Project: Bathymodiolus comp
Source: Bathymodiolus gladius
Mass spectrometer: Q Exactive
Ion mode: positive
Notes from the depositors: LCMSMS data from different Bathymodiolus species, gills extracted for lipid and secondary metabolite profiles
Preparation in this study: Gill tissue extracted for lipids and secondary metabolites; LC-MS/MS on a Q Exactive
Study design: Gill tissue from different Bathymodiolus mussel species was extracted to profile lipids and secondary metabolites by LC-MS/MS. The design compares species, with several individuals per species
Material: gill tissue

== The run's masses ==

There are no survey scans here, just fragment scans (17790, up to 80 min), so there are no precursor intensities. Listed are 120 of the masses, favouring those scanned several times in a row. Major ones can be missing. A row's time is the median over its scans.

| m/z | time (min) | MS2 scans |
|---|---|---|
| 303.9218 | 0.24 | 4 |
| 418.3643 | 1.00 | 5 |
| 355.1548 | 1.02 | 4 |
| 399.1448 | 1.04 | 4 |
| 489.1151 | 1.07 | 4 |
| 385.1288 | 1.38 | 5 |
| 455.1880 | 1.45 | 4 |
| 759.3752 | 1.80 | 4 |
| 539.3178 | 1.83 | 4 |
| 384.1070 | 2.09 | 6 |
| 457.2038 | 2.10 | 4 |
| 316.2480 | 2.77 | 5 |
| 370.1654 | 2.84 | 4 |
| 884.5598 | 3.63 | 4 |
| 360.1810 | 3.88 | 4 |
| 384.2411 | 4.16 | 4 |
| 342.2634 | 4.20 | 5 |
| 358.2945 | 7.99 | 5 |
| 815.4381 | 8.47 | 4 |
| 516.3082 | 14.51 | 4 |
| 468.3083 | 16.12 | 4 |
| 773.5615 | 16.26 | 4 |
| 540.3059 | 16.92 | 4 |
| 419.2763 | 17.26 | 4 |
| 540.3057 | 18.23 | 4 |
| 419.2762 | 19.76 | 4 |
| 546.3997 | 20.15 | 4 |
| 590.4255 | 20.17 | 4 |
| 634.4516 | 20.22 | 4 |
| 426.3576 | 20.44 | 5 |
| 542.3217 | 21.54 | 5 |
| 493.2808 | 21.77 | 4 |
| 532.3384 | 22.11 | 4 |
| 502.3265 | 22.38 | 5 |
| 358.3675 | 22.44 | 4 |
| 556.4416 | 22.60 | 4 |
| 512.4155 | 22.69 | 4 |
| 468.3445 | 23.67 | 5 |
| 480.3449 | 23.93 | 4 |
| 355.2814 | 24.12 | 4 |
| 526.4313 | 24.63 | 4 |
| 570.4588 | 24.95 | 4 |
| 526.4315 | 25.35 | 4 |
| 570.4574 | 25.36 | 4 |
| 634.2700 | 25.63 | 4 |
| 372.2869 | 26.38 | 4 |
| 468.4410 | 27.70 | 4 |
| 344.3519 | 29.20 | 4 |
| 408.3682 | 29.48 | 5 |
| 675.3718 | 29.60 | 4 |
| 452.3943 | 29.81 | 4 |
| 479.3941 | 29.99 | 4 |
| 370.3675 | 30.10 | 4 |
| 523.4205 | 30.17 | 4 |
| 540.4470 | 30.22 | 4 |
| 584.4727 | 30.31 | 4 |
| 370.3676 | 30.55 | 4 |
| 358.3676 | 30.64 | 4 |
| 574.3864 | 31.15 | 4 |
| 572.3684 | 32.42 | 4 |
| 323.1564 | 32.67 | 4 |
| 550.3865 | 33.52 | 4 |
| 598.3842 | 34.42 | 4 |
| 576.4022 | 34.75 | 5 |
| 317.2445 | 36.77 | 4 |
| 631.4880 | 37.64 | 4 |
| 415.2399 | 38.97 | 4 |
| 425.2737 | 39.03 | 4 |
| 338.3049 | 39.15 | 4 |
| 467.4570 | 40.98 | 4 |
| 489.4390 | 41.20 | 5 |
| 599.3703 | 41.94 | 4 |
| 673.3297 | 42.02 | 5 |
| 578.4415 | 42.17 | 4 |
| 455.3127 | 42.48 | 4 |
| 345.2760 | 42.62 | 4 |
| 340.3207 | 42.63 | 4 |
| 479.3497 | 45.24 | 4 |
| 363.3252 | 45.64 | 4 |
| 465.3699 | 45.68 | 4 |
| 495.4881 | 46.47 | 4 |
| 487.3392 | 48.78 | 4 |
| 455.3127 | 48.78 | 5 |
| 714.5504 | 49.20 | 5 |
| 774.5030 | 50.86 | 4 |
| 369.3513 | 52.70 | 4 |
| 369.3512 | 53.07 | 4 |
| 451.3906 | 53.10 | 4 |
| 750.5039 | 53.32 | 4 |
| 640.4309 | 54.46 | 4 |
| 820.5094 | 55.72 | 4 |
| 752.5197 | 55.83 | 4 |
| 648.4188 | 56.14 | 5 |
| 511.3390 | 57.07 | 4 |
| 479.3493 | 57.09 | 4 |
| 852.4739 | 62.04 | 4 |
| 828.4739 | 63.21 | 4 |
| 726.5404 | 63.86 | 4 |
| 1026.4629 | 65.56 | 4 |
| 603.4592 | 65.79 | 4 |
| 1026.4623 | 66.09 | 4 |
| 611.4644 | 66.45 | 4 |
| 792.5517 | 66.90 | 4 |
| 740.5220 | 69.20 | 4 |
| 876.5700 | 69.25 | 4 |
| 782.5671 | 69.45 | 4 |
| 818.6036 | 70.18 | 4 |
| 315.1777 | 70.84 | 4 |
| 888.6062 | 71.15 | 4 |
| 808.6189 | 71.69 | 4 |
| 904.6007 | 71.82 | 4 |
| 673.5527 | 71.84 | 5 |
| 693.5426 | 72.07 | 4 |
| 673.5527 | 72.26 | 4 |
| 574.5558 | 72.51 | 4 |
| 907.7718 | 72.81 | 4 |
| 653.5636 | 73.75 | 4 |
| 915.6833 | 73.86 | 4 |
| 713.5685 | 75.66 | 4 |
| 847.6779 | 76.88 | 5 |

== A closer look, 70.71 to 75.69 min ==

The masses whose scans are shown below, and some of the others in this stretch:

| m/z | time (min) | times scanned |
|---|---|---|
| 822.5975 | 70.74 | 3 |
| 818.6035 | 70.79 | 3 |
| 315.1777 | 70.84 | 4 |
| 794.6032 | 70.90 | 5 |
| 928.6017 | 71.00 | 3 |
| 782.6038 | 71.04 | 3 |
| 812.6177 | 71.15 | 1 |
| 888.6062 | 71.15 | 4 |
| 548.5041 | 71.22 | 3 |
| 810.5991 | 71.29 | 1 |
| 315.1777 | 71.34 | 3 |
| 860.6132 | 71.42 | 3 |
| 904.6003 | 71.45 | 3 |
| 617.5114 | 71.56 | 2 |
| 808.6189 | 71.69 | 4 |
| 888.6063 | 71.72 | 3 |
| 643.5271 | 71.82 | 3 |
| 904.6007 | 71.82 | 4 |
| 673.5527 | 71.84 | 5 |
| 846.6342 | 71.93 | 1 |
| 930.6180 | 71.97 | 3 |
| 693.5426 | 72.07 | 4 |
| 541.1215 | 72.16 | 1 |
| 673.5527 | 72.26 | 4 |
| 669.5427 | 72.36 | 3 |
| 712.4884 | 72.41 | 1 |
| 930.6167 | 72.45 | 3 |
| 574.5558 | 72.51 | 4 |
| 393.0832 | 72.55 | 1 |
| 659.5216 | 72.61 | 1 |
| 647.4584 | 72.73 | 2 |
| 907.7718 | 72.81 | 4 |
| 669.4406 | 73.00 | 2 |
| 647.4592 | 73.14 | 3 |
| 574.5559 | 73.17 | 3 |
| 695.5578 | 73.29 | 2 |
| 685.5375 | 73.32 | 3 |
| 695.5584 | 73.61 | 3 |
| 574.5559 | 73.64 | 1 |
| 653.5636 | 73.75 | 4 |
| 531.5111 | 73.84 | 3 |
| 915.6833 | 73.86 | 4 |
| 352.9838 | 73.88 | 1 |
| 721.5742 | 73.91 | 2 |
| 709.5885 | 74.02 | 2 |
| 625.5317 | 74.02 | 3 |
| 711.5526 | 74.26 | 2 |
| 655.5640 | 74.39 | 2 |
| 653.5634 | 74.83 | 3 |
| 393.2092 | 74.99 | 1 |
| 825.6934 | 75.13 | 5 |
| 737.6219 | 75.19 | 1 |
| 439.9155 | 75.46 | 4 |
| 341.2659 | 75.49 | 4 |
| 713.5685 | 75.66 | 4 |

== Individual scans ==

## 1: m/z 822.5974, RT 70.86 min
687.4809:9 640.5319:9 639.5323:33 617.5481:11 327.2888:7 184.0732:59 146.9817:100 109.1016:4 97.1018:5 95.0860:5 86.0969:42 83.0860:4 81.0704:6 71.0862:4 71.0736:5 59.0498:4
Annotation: C45H86NNaO8P+; most likely C45H86NO8P as [M+Na]+. No structure assigned. Confidence 0.90. Class: Glycerophospholipids.
Annotated peaks: 617.5481 = C38H74NaO4+ | 146.9817 = C2H5NaO4P+ | 109.1016 = C8H13+ | 97.1018 = C7H13+ | 95.0860 = C7H11+ | 86.0969 = C5H12N+ | 83.0860 = C6H11+ | 81.0704 = C6H9+ | 71.0862 = C5H11+ | 59.0498 = C3H7O+

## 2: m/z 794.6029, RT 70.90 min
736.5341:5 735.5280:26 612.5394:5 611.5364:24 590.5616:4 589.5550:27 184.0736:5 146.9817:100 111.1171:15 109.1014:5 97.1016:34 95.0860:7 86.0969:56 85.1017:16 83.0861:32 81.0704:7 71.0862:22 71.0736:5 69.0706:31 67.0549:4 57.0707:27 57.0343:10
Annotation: C44H86NNaO7P+ fits the precursor's mass; [M+Na]+ of C44H86NO7P. Structure not assigned.
Annotated peaks: 146.9817 = C2H5NaO4P+ | 111.1171 = C8H15+ | 109.1014 = C8H13+ | 97.1016 = C7H13+ | 95.0860 = C7H11+ | 86.0969 = C5H12N+ | 85.1017 = C6H13+ | 83.0861 = C6H11+ | 81.0704 = C6H9+ | 71.0862 = C5H11+ | 69.0706 = C5H9+ | 67.0549 = C5H7+ | 57.0707 = C4H9+ | 57.0343 = C3H5O+

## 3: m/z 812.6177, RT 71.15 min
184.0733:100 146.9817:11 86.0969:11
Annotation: Lipid PC 38:3 (C46H86NO8P, [M+H]+); chains and positions are not fixed. Confidence 0.95.
Annotated peaks: 184.0733 = C5H15NO4P+ | 86.0969 = C5H12N+

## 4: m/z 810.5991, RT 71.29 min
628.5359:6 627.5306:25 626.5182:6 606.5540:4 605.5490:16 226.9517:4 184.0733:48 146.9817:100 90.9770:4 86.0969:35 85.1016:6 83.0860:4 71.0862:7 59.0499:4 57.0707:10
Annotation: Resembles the [M+Na]+ spectrum of PC 34:1 (m/z 782.5670); the precursor differs by +C2H4. Formula C44H86NO8P, [M+Na]+. Reads as C2H4 more (chain two carbons longer, or two methyls). The scaffold is a hypothesis.
Annotated peaks: 605.5490 = C37H74NaO4+ | 146.9817 = C2H5NaO4P+ | 86.0969 = C5H12N+ | 83.0860 = C6H11+ | 71.0862 = C5H11+

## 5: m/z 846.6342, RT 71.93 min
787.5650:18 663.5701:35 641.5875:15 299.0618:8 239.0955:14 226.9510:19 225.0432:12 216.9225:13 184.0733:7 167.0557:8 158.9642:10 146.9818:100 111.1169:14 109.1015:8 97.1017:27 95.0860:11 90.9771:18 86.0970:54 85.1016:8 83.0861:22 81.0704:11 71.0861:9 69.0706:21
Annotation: Ion formula probably C48H90NNaO7P+. This spectrum alone may not be enough to confirm it. Confidence 0.66.
Annotated peaks: 787.5650 = C45H81NaO7P+ (loss of C3H9N) | 239.0955 = C15H13NO2+• | 146.9818 = C2H5NaO4P+ | 111.1169 = C8H15+ | 109.1015 = C8H13+ | 97.1017 = C7H13+ | 95.0860 = C7H11+ | 86.0970 = C5H12N+ | 85.1016 = C6H13+ | 83.0861 = C6H11+ | 81.0704 = C6H9+ | 71.0861 = C5H11+ | 69.0706 = C5H9+

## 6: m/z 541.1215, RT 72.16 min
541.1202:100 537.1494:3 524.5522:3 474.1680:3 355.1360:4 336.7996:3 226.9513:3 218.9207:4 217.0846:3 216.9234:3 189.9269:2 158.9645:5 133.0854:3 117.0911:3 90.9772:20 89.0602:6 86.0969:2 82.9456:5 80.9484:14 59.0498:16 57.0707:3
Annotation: Low-mass fragments fit 117.0911 C6H13O2+, 89.0602 C4H9O2+, 86.0969 C5H12N+, 59.0498 C3H7O+. Often a marker: 89.0602 (polyethylene glycol unit); isomers are possible.

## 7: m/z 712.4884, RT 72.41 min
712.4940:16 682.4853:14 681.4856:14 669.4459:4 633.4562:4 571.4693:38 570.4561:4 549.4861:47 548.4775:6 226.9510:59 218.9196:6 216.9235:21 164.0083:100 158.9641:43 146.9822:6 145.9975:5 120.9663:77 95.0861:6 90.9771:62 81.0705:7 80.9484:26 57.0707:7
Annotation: C37H72NNaO8P+; most likely C37H72NO8P as [M+Na]+. No structure assigned. Some main peaks are unassigned, so the spectrum may be mixed.

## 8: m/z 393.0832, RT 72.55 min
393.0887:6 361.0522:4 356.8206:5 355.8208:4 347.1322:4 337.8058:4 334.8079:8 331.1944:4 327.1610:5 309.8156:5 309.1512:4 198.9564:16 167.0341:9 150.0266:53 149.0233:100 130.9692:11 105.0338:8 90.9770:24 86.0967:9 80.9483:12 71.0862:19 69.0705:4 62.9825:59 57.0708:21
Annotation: Low-mass fragments fit 149.0233 C8H5O3+, 86.0967 C5H12N+, 71.0862 C5H11+. Often a marker: 149.0233 (phthalate); isomers are possible.

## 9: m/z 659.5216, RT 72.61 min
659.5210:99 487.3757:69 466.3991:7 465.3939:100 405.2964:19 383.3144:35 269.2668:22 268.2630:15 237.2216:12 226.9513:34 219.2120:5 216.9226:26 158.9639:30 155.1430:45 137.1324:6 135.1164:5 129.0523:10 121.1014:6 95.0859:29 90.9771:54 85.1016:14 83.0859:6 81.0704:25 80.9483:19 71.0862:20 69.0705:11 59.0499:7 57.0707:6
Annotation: Ion formula probably C39H72NaO6+.
Annotated peaks: 659.5210 = precursor | 487.3757 = C29H52NaO4+ | 383.3144 = C21H44NaO4+ | 237.2216 = C16H29O+ | 219.2120 = C16H27+ | 155.1430 = C10H19O+ | 137.1324 = C10H17+ | 135.1164 = C10H15+ | 129.0523 = C4H10NaO3+ | 121.1014 = C9H13+ | 95.0859 = C7H11+ | 85.1016 = C6H13+ | 83.0859 = C6H11+ | 81.0704 = C6H9+ | 71.0862 = C5H11+ | 69.0705 = C5H9+ | 59.0499 = C3H7O+ | 57.0707 = C4H9+

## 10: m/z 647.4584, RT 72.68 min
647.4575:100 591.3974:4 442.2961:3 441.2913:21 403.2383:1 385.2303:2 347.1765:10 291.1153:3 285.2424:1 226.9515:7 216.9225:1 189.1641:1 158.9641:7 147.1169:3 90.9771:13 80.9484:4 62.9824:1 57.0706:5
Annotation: Composition C42H64O3P+; not identified further.

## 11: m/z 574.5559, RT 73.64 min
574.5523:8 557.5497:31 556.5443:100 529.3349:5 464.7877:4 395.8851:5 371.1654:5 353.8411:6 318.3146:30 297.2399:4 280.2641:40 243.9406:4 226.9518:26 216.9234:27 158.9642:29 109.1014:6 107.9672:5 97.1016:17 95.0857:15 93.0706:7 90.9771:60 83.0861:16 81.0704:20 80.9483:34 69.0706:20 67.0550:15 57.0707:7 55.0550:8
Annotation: Ion formula probably C38H72NO2+.

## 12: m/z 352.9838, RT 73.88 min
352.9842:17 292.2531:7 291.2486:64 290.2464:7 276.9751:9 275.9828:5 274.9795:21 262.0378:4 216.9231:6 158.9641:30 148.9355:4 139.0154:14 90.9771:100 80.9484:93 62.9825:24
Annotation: Reads as inorganic or metal-containing ion. Confidence 0.80.

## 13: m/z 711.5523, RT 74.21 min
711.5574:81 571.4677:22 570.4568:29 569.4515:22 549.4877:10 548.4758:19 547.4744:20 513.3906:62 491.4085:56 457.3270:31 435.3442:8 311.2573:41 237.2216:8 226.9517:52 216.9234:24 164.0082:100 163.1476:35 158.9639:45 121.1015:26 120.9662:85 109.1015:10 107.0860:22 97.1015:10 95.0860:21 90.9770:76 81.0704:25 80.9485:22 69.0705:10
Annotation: Ion formula probably C43H76NaO6+.

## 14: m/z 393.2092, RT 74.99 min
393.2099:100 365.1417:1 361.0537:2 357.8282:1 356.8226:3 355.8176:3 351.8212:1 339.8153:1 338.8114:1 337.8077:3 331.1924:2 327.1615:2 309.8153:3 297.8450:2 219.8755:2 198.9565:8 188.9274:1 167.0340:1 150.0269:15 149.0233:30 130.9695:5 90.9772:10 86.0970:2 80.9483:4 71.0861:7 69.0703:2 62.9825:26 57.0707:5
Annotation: Low-mass fragments fit 149.0233 C8H5O3+, 86.0970 C5H12N+, 71.0861 C5H11+, 69.0703 C5H9+. Often a marker: 149.0233 (phthalate); isomers are possible.

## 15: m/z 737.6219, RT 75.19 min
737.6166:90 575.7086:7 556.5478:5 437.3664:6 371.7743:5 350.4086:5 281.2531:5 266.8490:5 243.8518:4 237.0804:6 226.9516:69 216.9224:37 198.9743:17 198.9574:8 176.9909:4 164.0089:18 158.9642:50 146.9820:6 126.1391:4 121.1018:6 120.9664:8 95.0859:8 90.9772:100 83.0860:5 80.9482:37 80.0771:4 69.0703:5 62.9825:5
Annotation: Low-mass fragments fit 121.1018 C9H13+, 95.0859 C7H11+.

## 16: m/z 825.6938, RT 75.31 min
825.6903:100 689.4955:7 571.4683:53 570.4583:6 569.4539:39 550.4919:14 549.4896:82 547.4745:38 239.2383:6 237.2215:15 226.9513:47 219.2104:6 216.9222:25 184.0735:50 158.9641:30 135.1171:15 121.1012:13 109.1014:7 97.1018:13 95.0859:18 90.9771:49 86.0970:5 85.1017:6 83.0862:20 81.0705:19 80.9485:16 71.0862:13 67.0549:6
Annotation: Low-mass fragments fit 135.1171 C10H15+, 121.1012 C9H13+, 109.1014 C8H13+, 97.1018 C7H13+, 95.0859 C7H11+, 86.0970 C5H12N+, 85.1017 C6H13+, 83.0862 C6H11+, 81.0705 C6H9+, 71.0862 C5H11+, 67.0549 C5H7+.

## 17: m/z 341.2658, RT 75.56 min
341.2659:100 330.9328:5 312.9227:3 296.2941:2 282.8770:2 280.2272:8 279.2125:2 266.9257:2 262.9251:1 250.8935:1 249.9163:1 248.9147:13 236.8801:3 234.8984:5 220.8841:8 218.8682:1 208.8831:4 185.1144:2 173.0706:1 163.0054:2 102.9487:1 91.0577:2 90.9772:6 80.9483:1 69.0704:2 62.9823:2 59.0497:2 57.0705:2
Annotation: Low-mass fragments fit 69.0704 C5H9+, 59.0497 C3H7O+, 57.0705 C4H9+.

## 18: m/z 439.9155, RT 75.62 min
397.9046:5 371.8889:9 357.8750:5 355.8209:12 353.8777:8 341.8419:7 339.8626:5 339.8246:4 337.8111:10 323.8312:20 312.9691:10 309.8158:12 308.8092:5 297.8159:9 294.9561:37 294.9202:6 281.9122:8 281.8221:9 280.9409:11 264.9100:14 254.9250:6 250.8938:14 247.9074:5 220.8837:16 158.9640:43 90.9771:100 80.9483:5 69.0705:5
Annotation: Reads as inorganic or metal-containing ion. Confidence 0.80.

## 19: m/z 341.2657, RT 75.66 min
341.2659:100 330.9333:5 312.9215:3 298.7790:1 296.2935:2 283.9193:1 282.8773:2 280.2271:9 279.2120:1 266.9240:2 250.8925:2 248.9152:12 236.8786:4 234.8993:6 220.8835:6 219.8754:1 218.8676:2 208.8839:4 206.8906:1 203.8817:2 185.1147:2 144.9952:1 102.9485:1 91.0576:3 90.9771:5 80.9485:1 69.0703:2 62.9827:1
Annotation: Low-mass fragments fit 69.0703 C5H9+.

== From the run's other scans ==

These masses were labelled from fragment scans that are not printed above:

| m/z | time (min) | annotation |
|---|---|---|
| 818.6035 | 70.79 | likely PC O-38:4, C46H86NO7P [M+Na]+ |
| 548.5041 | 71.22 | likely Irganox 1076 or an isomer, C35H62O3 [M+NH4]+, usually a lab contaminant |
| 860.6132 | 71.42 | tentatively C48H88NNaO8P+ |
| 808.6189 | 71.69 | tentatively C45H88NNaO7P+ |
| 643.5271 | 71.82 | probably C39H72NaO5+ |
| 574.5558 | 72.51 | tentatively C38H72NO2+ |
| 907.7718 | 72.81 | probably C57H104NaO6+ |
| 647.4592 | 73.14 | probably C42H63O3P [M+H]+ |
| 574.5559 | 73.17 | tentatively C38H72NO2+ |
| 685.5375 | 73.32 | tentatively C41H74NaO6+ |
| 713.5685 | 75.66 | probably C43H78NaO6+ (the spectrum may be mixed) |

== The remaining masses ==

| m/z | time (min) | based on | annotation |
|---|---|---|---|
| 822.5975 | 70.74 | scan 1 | probably C45H86NO8P [M+Na]+ |
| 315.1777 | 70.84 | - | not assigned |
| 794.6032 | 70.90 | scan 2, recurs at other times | probably C44H86NO7P [M+Na]+ (perhaps background, or a peak's tail) |
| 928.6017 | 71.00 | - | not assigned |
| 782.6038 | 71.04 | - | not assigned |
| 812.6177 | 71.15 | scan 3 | PC 38:3, C46H86NO8P [M+H]+ |
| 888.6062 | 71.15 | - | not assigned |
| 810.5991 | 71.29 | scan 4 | probably C44H86NO8P [M+Na]+ |
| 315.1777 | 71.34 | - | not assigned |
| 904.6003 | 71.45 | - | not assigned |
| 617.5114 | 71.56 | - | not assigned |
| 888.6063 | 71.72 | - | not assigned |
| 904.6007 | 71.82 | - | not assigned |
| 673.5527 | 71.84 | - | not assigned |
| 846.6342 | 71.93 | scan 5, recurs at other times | tentatively C48H90NNaO7P+ (perhaps background, or a peak's tail) |
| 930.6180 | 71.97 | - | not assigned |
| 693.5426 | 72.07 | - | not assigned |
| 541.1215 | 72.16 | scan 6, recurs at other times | not assigned (perhaps background, or a peak's tail) |
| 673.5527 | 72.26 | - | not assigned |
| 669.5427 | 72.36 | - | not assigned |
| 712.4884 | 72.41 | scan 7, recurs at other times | probably C37H72NO8P [M+Na]+ (the spectrum may be mixed) (perhaps background, or a peak's tail) |
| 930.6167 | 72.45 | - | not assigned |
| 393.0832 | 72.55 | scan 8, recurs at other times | not assigned (perhaps background, or a peak's tail) |
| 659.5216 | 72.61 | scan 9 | tentatively C39H72NaO6+ |
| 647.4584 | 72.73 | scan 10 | probably C42H64O3P+ |
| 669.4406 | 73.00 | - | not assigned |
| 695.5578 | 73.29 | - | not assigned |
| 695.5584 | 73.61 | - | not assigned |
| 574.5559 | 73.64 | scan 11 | tentatively C38H72NO2+ |
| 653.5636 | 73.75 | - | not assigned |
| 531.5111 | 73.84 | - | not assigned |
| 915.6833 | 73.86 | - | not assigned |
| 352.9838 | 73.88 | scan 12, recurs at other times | probably an inorganic or metal-containing ion (perhaps background, or a peak's tail) |
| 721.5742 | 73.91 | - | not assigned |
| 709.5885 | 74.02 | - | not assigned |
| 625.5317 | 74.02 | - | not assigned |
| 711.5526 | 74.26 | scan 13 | tentatively C43H76NaO6+ |
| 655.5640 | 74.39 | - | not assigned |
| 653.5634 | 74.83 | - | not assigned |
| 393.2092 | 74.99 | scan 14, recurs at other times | not assigned (perhaps background, or a peak's tail) |
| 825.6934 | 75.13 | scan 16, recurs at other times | not assigned (perhaps background, or a peak's tail) |
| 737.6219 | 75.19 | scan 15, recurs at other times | not assigned (perhaps background, or a peak's tail) |
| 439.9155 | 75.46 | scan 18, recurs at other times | probably an inorganic or metal-containing ion (perhaps background, or a peak's tail) |
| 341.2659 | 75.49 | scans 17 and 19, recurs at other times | not assigned (perhaps background, or a peak's tail) |